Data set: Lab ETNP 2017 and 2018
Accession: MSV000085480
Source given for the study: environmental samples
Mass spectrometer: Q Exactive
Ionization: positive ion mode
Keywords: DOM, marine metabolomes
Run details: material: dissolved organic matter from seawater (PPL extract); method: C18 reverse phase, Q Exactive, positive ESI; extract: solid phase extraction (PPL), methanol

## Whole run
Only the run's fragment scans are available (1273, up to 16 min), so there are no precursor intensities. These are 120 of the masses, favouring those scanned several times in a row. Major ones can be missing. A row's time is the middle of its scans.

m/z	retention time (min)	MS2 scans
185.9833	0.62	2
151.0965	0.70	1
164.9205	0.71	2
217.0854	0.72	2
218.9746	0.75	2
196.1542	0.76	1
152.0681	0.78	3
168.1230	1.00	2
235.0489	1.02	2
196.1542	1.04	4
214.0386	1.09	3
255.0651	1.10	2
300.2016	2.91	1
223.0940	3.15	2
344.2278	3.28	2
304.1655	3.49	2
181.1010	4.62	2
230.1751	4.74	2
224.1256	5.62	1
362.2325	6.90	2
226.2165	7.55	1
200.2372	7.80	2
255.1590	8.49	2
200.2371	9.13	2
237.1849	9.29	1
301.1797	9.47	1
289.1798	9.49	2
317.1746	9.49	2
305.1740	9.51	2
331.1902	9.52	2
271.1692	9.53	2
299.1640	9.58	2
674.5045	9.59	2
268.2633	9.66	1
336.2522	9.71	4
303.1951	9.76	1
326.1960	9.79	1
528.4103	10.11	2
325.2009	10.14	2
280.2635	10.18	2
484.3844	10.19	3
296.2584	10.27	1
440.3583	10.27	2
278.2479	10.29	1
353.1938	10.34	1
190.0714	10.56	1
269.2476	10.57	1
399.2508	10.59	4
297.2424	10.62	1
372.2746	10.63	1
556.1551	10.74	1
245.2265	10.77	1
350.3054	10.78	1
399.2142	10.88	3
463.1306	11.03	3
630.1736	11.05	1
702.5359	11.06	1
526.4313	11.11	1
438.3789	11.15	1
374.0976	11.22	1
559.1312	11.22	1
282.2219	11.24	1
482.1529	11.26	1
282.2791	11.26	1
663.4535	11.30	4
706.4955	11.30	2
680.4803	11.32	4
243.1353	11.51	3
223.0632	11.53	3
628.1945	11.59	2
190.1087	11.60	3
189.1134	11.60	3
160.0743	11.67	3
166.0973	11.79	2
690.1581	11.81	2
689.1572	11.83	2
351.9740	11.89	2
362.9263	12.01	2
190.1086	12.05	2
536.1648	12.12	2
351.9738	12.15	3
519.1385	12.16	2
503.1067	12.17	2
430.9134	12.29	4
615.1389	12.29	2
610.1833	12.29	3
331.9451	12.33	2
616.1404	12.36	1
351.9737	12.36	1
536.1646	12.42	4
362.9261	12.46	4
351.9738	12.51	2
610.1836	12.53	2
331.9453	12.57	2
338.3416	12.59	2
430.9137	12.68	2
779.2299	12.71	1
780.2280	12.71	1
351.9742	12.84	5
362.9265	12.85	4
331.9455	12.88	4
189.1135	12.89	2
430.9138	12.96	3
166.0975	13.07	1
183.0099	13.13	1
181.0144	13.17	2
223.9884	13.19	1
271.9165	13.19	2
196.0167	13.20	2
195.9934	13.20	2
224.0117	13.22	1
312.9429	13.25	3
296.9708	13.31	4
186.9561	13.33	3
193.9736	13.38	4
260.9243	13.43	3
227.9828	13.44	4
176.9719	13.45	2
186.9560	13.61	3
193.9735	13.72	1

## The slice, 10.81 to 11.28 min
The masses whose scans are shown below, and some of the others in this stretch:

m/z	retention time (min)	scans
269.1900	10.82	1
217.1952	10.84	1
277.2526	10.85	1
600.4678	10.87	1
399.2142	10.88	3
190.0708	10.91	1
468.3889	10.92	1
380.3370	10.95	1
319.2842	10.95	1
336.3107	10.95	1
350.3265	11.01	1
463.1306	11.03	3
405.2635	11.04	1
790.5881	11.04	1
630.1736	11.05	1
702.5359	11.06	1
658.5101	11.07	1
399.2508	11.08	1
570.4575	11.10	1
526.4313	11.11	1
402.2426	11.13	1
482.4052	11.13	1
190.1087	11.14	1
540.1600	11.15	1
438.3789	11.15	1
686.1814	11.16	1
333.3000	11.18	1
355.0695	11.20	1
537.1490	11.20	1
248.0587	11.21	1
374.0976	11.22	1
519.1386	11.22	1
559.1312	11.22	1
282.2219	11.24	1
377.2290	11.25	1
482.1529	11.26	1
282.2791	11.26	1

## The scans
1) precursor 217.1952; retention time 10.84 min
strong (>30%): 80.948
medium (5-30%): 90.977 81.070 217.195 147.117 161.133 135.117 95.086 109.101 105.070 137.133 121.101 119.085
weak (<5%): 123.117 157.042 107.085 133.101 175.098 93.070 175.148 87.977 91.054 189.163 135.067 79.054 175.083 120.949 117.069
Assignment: The ion is C16H25+.

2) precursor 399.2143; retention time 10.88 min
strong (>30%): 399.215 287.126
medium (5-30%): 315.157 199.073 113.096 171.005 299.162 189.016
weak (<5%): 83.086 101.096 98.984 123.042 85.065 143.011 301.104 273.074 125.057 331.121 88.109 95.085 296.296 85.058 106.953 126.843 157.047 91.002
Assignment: Tentative composition C22H32NaO5+. A better scan would help confirm this.
Peak formulas, by exact mass:
  399.215 = C22H32NaO5+ (precursor)
  315.157 = C17H24NaO4+ loss of C5H8O
  299.162 = C17H24NaO3+
  287.126 = C15H20NaO4+
  199.073 = C11H12NaO2+
  189.016 = C8H6NaO4+
  113.096 = C7H13O+
  101.096 = C6H13O+
  83.086 = C6H11+

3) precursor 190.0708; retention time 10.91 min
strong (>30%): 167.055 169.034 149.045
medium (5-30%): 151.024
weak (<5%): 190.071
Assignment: Likely siloxane background ion.

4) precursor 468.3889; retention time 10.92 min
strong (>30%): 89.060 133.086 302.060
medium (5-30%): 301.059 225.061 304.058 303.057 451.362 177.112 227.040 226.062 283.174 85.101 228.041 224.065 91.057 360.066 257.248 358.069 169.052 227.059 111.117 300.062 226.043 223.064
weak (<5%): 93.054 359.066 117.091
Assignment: C24H54NO7+; most likely C24H50O7 as [M+NH4]+. No structure assigned. A better scan would help confirm this.
Peak formulas, by exact mass:
  451.362 = C24H51O7+ loss of NH3
  283.174 = C12H27O7+
  257.248 = C16H33O2+
  117.091 = C6H13O2+
  111.117 = C8H15+
  93.054 = C3H9O3+
  85.101 = C6H13+
Structure candidates for C24H50O7 [M+NH4]+, most likely first:
  CCCCCCCCCCOCC(C)OCC(C)OCCOCCOCCOCCO (in silico) (13%)
  something else (87%)

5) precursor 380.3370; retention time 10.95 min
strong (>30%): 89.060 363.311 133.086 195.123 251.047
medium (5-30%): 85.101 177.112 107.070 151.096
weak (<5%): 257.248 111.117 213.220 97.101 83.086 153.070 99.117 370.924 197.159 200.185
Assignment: Likely 3,6,9,12-Tetraoxatetracosan-1-ol, CCCCCCCCCCCCOCCOCCOCCOCCO or a close isomer (C20H42O5, [M+NH4]+).
Peak formulas, by exact mass:
  363.311 = C20H43O5+ loss of NH3
  195.123 = C8H19O5+
  151.096 = C6H15O4+
  107.070 = C4H11O3+
  85.101 = C6H13+

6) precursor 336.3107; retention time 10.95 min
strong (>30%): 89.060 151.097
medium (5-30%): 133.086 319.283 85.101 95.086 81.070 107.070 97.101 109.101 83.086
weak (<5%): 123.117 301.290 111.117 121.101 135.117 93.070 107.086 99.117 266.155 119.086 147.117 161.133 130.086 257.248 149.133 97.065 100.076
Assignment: Likely Triethylene Glycol Monododecyl Ether, CCCCCCCCCCCCOCCOCCOCCO or a close isomer (C18H38O4, [M+NH4]+). Class: Organooxygen compounds.
Peak formulas, by exact mass:
  319.283 = C18H39O4+ loss of NH3
  151.097 = C6H15O4+
  123.117 = C9H15+
  109.101 = C8H13+
  107.070 = C4H11O3+
  97.101 = C7H13+
  95.086 = C7H11+
  85.101 = C6H13+
  83.086 = C6H11+
  81.070 = C6H9+

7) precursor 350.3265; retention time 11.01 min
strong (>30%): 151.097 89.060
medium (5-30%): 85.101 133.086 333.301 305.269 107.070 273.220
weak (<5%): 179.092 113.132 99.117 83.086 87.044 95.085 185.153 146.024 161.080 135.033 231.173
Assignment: Tentatively 2-[2-(2-tridecoxyethoxy)ethoxy]ethanol, CCCCCCCCCCCCCOCCOCCOCCO or a related isomer (C19H40O4, [M+NH4]+).
Peak formulas, by exact mass:
  333.301 = C19H41O4+ loss of NH3
  305.269 = C17H37O4+ loss of C2H7N
  151.097 = C6H15O4+
  107.070 = C4H11O3+
  85.101 = C6H13+

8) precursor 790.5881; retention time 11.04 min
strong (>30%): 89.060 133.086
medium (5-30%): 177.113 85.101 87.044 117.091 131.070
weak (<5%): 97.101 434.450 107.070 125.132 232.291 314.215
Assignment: C39H84NO14+; most likely C39H80O14 as [M+NH4]+. No structure assigned.
Peak formulas, by exact mass:
  177.113 = C8H17O4+
  133.086 = C6H13O3+
  131.070 = C6H11O3+
  117.091 = C6H13O2+
  97.101 = C7H13+
  89.060 = C4H9O2+
  87.044 = C4H7O2+
  85.101 = C6H13+
Structure candidates for C39H80O14 [M+NH4]+, most likely first:
  CCCCCCCCCCCCCOCCOCCOCCOCCOCCOCCOCCOCCOCCOCCOCCOCCOCCO (45%)
  CC(C)CCCCCCCCCCOCCOCCOCCOCCOCCOCCOCCOCCOCCOCCOCCOCCOCCO (5%)
  something else (50%)

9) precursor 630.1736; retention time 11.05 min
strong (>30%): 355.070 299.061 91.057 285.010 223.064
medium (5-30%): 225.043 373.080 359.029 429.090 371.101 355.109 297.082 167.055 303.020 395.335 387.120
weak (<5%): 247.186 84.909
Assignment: Likely siloxane background ion.

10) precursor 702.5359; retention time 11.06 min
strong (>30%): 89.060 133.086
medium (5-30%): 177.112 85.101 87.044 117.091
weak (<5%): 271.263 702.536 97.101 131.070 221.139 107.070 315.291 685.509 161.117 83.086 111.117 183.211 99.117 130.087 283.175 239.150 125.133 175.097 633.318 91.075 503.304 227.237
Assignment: C35H76NO12+; most likely C35H72O12 as [M+NH4]+. No structure assigned.
Peak formulas, by exact mass:
  702.536 = C35H76NO12+ (precursor)
  177.112 = C8H17O4+
  133.086 = C6H13O3+
  117.091 = C6H13O2+
  89.060 = C4H9O2+
  87.044 = C4H7O2+
  85.101 = C6H13+
Structure candidates for C35H72O12 [M+NH4]+, most likely first:
  CCCCCCCCCCCCCOCCOCCOCCOCCOCCOCCOCCOCCOCCOCCOCCO (47%)
  CC(C)CCCCCCCCCCOCCOCCOCCOCCOCCOCCOCCOCCOCCOCCOCCO (4%)
  something else (49%)

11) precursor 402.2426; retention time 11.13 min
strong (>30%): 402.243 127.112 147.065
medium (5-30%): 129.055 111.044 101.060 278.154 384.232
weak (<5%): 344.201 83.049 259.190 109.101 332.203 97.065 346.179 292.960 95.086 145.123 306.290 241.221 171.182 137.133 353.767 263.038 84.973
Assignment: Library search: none. Candidate ion formulas, none certain: C19H36N3O4S+, score 0.75. If right, neutral C19H35N3O4S, [M+H]+. Under C19H36N3O4S+: peaks explained: 384.232 C19H34N3O3S+, 346.179 C15H28N3O4S+, 344.201 C16H30N3O3S+, 306.290 C19H36N3+, 278.154 C11H24N3O3S+, 259.190 C14H27O4+, 147.065 C6H11O4+, 145.123 C8H17O2+, 137.133 C10H17+, 129.055 C6H9O3+, 127.112 C8H15O+, 111.044 C6H7O2+, 109.101 C8H13+, 101.060 C5H9O2+, 97.065 C6H9O+, 95.086 C7H11+, 83.049 C5H7O+. Precursor loses H2O to 384.232.

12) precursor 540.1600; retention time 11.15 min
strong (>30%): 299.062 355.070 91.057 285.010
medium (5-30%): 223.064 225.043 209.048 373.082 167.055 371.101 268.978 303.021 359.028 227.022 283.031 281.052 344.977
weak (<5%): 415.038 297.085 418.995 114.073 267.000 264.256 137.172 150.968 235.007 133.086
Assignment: Likely siloxane background ion.

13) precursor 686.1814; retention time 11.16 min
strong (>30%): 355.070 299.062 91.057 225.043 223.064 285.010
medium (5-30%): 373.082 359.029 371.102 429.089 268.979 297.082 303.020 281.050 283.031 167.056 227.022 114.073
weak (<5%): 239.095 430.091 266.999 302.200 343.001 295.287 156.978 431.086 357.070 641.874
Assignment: Likely siloxane background ion.

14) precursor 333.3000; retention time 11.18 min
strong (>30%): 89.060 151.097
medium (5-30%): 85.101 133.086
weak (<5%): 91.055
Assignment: Tentatively 2-[2-(2-tridecoxyethoxy)ethoxy]ethanol, CCCCCCCCCCCCCOCCOCCOCCO or a related isomer (C19H40O4, [M+H]+).
Peak formulas, by exact mass:
  151.097 = C6H15O4+
  91.055 = C7H7+
  85.101 = C6H13+

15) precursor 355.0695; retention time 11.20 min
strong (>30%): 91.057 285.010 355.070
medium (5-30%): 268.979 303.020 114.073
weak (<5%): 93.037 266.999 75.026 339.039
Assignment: Likely siloxane background ion.

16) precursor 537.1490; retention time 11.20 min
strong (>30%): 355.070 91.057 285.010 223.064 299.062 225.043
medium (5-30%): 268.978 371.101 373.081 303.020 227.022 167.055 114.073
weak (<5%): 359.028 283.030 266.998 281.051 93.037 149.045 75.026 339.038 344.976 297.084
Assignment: Likely siloxane background ion.

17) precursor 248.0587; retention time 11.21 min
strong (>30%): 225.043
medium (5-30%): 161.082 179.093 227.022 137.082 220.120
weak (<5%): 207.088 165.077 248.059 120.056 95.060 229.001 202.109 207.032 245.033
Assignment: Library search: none. No confident formula. Small ions: 161.082 C8H9N4+.

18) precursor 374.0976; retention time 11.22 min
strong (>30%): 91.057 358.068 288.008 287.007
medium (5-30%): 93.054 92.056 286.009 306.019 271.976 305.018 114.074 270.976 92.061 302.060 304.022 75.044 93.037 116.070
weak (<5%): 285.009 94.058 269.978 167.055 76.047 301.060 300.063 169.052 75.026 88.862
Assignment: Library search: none. No confident formula. Small ions: 116.070 C5H10NO2+, 93.054 C3H9O3+, 75.044 C3H7O2+.

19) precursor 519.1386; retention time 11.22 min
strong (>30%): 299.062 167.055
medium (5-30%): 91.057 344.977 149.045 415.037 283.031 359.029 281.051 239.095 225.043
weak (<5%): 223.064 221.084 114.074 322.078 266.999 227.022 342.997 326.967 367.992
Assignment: Likely siloxane background ion.

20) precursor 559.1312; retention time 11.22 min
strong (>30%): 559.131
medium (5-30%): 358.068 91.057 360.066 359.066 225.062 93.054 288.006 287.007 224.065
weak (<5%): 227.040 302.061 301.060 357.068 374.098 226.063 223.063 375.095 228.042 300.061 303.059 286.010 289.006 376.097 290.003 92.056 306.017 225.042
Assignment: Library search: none. Candidate ion formulas, none certain: C25H27N4O7S2+, score 0.09. Small ions: 93.054 C3H9O3+.

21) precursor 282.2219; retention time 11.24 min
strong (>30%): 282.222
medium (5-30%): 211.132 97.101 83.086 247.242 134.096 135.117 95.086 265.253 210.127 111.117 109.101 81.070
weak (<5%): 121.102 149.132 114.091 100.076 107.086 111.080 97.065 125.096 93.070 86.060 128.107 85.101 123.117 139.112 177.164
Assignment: Tentative composition C20H28N+. This spectrum alone may not be enough to confirm it.
Peak formulas, by exact mass:
  282.222 = C20H28N+ (precursor)
  210.127 = C15H16N+ loss of C5H12
  177.164 = C13H21+
  149.132 = C11H17+
  135.117 = C10H15+
  134.096 = C9H12N+
  123.117 = C9H15+
  121.102 = C9H13+
  111.117 = C8H15+
  109.101 = C8H13+
  107.086 = C8H11+
  97.101 = C7H13+
  95.086 = C7H11+
  93.070 = C7H9+
  85.101 = C6H13+
  83.086 = C6H11+
  81.070 = C6H9+
Structure candidates for C20H27N [M+H]+, most likely first:
  N-phenyl-4-(2,4,4-trimethylpentan-2-yl)aniline, CC(C)(C)CC(C)(C)c1ccc(Nc2ccccc2)cc1 (8%)
  4-(2-methylheptan-2-yl)-N-phenylaniline, CCCCCC(C)(C)c1ccc(Nc2ccccc2)cc1 (3%)
  something else (89%)

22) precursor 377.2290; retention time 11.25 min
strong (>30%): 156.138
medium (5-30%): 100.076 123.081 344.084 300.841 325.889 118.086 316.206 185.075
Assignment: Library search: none. Candidate ion formulas, none certain: C17H33N2O7+, score 0.11. Small ions: 156.138 C9H18NO+, 123.081 C8H11O+, 118.086 C5H12NO2+, 100.076 C5H10NO+.

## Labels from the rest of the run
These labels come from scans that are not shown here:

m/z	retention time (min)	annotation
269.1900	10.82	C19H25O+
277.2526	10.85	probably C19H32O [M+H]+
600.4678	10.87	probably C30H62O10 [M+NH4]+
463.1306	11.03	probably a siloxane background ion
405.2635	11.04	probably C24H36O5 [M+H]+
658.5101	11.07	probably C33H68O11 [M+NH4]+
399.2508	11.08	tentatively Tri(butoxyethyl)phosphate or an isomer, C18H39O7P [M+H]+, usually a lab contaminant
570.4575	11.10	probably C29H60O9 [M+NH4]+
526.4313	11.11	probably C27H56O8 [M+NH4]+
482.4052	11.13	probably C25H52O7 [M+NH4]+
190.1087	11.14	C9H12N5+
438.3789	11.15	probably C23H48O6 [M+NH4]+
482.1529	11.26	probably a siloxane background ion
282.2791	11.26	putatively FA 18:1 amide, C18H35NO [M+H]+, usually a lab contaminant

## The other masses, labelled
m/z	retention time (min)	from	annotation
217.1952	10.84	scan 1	probably C16H25+
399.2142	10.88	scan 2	tentatively C22H32NaO5+
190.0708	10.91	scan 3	probably a siloxane background ion
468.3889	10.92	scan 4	probably C24H50O7 [M+NH4]+
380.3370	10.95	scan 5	likely 3,6,9,12-Tetraoxatetracosan-1-ol or an isomer, C20H42O5 [M+NH4]+, usually a lab contaminant
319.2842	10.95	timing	probably [M+H]+ of the molecule that gives 336.3107 (likely Triethylene Glycol Monododecyl Ether or an isomer), usually a lab contaminant
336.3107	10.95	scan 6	likely Triethylene Glycol Monododecyl Ether or an isomer, C18H38O4 [M+NH4]+, usually a lab contaminant
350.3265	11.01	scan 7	tentatively 2-[2-(2-tridecoxyethoxy)ethoxy]ethanol or an isomer, C19H40O4 [M+NH4]+, usually a lab contaminant
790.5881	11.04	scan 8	probably C39H80O14 [M+NH4]+
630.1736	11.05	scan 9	probably a siloxane background ion
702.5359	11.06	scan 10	probably C35H72O12 [M+NH4]+
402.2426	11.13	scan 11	unassigned
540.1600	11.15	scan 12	probably a siloxane background ion
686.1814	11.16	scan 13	probably a siloxane background ion
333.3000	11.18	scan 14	tentatively 2-[2-(2-tridecoxyethoxy)ethoxy]ethanol or an isomer, C19H40O4 [M+H]+, usually a lab contaminant
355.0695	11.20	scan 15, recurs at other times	probably a siloxane background ion (perhaps background, or a peak's tail)
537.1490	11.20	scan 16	probably a siloxane background ion
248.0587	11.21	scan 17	unassigned
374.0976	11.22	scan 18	unassigned
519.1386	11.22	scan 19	probably a siloxane background ion
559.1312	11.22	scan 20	unassigned
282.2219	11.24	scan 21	tentatively C20H28N+
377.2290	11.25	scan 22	unassigned

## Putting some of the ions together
- At 10.95 min, 2 masses probably come from one molecule, likely Triethylene Glycol Monododecyl Ether or an isomer (C18H38O4), usually a lab contaminant: 336.3107 [M+NH4]+ and 319.2842 [M+H]+.